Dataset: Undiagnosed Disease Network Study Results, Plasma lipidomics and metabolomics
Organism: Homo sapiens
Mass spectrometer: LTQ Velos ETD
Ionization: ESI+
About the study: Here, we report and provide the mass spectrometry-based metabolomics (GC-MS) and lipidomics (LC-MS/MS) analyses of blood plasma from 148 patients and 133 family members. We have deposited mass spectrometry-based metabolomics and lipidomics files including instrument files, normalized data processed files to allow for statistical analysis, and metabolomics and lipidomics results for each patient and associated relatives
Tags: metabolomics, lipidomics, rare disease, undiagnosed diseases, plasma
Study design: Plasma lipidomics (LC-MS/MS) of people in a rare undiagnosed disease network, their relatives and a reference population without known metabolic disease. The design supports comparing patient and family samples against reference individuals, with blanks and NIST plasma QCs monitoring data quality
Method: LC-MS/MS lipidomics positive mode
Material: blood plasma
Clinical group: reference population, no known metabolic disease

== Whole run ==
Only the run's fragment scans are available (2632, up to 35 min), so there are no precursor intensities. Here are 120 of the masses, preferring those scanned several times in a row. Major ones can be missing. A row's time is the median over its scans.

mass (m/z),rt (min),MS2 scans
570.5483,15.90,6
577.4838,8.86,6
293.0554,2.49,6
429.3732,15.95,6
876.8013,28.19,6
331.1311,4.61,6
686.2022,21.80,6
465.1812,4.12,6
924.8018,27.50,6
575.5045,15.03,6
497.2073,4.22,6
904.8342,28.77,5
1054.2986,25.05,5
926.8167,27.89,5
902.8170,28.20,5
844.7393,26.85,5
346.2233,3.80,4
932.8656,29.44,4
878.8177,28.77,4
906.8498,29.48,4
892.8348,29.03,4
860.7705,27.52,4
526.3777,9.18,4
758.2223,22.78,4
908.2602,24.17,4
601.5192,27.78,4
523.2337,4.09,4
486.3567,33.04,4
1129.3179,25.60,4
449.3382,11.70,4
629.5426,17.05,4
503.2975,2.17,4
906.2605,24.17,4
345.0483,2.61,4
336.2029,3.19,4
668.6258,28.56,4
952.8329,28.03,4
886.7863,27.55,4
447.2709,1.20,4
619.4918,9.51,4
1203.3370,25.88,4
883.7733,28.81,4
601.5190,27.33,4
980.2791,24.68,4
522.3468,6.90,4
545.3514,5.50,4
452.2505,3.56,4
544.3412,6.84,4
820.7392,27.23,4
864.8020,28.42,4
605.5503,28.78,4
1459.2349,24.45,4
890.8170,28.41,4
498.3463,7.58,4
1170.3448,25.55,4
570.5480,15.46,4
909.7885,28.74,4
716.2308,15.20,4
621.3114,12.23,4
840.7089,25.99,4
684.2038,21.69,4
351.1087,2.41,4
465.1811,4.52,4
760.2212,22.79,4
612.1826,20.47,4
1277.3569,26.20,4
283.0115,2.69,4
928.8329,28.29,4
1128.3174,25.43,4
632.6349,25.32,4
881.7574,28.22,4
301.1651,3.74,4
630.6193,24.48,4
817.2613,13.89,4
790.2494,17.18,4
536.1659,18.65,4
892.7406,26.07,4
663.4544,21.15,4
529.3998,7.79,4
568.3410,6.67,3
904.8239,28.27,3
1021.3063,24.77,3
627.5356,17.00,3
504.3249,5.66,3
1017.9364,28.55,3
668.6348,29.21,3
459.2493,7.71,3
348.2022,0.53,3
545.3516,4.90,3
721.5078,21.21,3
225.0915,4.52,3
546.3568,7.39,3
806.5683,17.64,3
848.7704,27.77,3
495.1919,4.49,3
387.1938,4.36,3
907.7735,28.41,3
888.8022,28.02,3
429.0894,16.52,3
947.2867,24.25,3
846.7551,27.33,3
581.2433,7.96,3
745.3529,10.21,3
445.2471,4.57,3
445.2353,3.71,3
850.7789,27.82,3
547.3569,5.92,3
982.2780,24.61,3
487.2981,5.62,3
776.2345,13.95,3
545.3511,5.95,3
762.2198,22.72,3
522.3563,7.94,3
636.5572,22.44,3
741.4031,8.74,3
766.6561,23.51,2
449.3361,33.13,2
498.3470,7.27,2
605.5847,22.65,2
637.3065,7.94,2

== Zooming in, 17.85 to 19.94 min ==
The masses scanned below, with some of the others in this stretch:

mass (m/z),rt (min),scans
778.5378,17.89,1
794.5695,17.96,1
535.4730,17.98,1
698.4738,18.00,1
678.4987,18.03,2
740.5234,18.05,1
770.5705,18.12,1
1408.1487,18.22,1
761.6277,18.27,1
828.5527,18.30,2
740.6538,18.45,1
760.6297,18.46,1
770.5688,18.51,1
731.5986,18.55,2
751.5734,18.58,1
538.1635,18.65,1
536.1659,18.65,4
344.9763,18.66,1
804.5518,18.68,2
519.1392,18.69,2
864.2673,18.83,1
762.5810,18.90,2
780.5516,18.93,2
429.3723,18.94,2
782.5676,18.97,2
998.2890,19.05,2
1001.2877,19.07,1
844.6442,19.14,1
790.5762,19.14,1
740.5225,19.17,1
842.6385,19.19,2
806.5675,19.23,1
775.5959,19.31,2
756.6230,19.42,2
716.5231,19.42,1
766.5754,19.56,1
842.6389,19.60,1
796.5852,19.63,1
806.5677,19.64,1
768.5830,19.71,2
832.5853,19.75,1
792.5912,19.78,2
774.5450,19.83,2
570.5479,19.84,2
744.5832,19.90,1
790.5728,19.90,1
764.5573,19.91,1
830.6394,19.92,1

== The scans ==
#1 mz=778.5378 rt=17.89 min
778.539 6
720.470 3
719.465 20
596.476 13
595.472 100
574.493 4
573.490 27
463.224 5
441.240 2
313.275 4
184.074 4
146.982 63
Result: Ion formula probably C42H78NNaO8P+. Estimated probability 0.51.
Peaks: 146.982 C2H5NaO4P+; 313.275 C19H37O3+; 463.224 C23H37NaO6P+; 573.490 C37H65O4+; 719.465 C39H69NaO8P+ (loss of C3H9N); 778.539 C42H78NNaO8P+ precursor

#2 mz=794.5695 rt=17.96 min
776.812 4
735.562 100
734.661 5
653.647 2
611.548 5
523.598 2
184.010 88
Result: Ion formula probably C45H81NO8P+. This scan alone may not settle the call.

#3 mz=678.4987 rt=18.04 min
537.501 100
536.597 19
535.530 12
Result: Likely inorganic or metal-containing ion. This scan alone may not settle the call. Estimated probability 0.75.

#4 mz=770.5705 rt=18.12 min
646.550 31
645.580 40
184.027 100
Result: Ion formula C43H81NO8P+; adduct and structure open. This scan alone may not settle the call.

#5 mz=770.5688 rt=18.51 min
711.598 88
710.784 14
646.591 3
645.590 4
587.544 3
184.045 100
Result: Ion formula probably C43H81NO8P+. This scan alone may not settle the call.

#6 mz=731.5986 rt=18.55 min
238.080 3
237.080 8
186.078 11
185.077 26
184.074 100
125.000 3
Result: A weak lead: SM 36:2;O2, C41H81N2O6P, [M+H]+. The selected precursor is its M+2 isotope peak. Estimated probability 0.52.

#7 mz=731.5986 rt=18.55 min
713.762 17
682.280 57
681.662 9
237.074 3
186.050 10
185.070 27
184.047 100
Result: Ion formula probably C41H82N2O6P+. The selected precursor is its M+2 isotope peak.

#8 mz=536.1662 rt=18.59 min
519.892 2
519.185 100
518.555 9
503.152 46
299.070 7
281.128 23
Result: Likely siloxane background ion. This scan alone may not settle the call. Estimated probability 0.93.

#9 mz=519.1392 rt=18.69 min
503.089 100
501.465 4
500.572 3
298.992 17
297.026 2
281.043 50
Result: Likely siloxane background ion. This scan alone may not settle the call. Estimated probability 0.93.

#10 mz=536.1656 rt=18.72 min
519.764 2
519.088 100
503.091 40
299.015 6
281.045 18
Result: Likely siloxane background ion. This scan alone may not settle the call. Estimated probability 0.93.

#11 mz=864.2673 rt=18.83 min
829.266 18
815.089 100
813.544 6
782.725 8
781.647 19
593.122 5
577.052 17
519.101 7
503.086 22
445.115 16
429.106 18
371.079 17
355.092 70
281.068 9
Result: Likely siloxane background ion. This scan alone may not settle the call. Estimated probability 0.93.

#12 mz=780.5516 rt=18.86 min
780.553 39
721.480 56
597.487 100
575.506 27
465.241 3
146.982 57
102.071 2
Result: C42H80NNaO8P+; most likely C42H80NO8P as [M+Na]+. No structure assigned. Estimated probability 0.83. Likely class: Glycerophospholipids.
Peaks: 146.982 C2H5NaO4P+; 575.506 C37H67O4+; 721.480 C39H71NaO8P+ (loss of C3H9N); 780.553 C42H80NNaO8P+ precursor

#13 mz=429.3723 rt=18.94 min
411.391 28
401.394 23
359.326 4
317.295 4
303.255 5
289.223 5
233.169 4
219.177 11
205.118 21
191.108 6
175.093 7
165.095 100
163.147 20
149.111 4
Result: Ion formula C29H49O2+; adduct and structure open. This scan alone may not settle the call. Much of the strong signal is not assigned to this ion.

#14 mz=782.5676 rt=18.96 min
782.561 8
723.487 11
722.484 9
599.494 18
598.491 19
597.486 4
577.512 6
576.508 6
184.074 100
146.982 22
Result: Ion formula probably C42H82NNaO8P+. Estimated probability 0.64. Likely class: Glycerophospholipids.
Peaks: 146.982 C2H5NaO4P+; 782.561 C42H82NNaO8P+ precursor

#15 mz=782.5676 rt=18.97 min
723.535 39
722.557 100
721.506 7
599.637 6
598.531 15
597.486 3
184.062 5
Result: Ion formula probably C42H82NNaO8P+.

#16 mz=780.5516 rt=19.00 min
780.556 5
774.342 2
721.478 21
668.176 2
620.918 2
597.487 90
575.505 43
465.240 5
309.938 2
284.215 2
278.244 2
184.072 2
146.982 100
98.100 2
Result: C42H80NNaO8P+; most likely C42H80NO8P as [M+Na]+. No structure assigned. Estimated probability 0.83.
Peaks: 146.982 C2H5NaO4P+; 465.240 C23H39NaO6P+; 575.505 C37H67O4+; 721.478 C39H71NaO8P+ (loss of C3H9N); 780.556 C42H80NNaO8P+ precursor

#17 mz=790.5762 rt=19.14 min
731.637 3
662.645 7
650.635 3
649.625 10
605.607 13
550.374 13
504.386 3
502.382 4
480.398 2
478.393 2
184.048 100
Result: Ion formula probably C46H81NO7P+. This scan alone may not settle the call.

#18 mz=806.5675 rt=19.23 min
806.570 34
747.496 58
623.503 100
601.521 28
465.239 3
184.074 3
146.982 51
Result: Likely the lipid PC 36:3 (C44H82NO8P, [M+Na]+). Estimated probability 0.83.
Peaks: 146.982 C2H5NaO4P+; 601.521 C39H69O4+; 747.496 C41H73NaO8P+ (loss of C3H9N); 806.570 C44H82NNaO8P+ precursor

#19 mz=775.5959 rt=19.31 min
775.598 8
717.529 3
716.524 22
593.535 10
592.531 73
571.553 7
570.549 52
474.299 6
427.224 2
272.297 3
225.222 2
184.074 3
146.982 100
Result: Ion formula probably C42H84N2O8P+. Estimated probability 0.80. Likely class: Glycerophospholipids. This scan alone may not settle the call.
Peaks: 474.299 C24H45NO6P+; 592.531 C37H70NO4+ (loss of C5H14NO4P); 716.524 C39H75NO8P+ (loss of C3H9N); 775.598 C42H84N2O8P+ precursor

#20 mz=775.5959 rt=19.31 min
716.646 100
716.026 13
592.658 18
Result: Ion formula probably C42H84N2O8P+. This scan alone may not settle the call. Much of the strong signal is not assigned to this ion.

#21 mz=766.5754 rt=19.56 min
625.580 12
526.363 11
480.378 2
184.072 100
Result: Ion formula probably C44H81NO7P+.

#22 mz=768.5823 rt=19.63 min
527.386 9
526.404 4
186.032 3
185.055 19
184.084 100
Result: Ion formula probably C44H81NO7P+. The selected precursor is its M+2 isotope peak.

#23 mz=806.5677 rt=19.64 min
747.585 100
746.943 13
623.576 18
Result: Ion formula probably C46H81NO8P+. This scan alone may not settle the call. Much of the strong signal is not assigned to this ion.

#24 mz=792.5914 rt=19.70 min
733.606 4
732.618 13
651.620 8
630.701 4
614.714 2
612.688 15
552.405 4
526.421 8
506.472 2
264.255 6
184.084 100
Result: Ion formula probably C46H83NO7P+. Much of the strong signal is not assigned to this ion.

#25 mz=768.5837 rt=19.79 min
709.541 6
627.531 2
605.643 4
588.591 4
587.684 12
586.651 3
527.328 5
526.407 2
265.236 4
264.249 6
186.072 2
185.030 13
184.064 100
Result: Ion formula probably C44H81NO7P+. The selected precursor is its M+2 isotope peak.

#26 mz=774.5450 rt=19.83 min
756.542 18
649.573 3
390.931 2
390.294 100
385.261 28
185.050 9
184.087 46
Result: Ion formula probably C45H77NO7P+. This scan alone may not settle the call. Estimated probability 0.81.

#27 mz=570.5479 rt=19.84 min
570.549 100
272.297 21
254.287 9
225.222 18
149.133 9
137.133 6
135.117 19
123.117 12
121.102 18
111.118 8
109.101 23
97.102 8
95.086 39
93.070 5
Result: Small ions: 149.133 C11H17+, 137.133 C10H17+, 135.117 C10H15+, 123.117 C9H15+, 121.102 C9H13+, 111.118 C8H15+, 109.101 C8H13+, 97.102 C7H13+, 95.086 C7H11+, 93.070 C7H9+. No formula scored well. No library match.

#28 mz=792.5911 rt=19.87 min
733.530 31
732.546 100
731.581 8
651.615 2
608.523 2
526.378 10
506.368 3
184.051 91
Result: Ion formula probably C46H83NO7P+. Estimated probability 0.82.
Peaks: 526.378 C30H55O5P+•; 732.546 C44H77O6P+•

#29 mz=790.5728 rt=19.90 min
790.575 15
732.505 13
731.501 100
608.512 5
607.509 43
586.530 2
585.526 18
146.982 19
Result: C44H82NNaO7P+; most likely C44H82NO7P as [M+Na]+. No structure assigned. Estimated probability 0.77.
Peaks: 146.982 C2H5NaO4P+; 585.526 C39H69O3+; 731.501 C41H73NaO7P+ (loss of C3H9N); 790.575 C44H82NNaO7P+ precursor

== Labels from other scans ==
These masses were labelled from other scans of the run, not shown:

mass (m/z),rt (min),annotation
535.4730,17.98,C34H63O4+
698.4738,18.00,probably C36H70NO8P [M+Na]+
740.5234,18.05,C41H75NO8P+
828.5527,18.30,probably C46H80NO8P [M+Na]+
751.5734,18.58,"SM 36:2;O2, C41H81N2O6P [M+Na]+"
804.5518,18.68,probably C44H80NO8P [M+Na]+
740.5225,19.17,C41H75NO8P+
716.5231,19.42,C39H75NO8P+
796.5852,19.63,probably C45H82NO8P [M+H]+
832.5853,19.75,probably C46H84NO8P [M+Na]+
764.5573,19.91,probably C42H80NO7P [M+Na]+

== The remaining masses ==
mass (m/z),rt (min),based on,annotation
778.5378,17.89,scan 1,tentatively C42H78NNaO8P+
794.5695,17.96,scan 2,tentatively C45H81NO8P+
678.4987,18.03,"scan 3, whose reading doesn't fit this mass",unassigned
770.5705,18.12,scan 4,probably C43H81NO8P+
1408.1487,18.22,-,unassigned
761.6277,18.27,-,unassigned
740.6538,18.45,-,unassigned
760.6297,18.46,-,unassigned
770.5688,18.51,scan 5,tentatively C43H81NO8P+
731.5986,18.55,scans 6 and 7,perhaps an isotope peak of C41H82N2O6P+
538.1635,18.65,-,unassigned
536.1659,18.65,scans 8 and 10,probably a siloxane background ion
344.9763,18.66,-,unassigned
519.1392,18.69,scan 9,probably a siloxane background ion
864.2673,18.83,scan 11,probably a siloxane background ion
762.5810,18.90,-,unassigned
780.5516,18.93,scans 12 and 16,probably C42H80NO8P [M+Na]+
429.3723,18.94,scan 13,probably C29H49O2+ (the spectrum may be mixed)
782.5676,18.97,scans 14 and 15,tentatively C42H82NNaO8P+
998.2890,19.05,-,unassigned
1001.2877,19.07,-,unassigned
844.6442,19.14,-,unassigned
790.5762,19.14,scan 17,tentatively C46H81NO7P+
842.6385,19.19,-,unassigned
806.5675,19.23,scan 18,"likely PC 36:3, C44H82NO8P [M+Na]+"
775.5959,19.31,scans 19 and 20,tentatively C42H84N2O8P+
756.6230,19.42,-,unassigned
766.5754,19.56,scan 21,tentatively C44H81NO7P+
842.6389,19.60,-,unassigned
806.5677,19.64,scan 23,tentatively C46H81NO8P+ (the spectrum may be mixed)
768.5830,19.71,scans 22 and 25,perhaps an isotope peak of C44H81NO7P+
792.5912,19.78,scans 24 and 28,tentatively C46H83NO7P+ (the spectrum may be mixed)
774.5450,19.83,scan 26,tentatively C45H77NO7P+
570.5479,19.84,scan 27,unassigned
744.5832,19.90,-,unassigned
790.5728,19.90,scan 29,probably C44H82NO7P [M+Na]+
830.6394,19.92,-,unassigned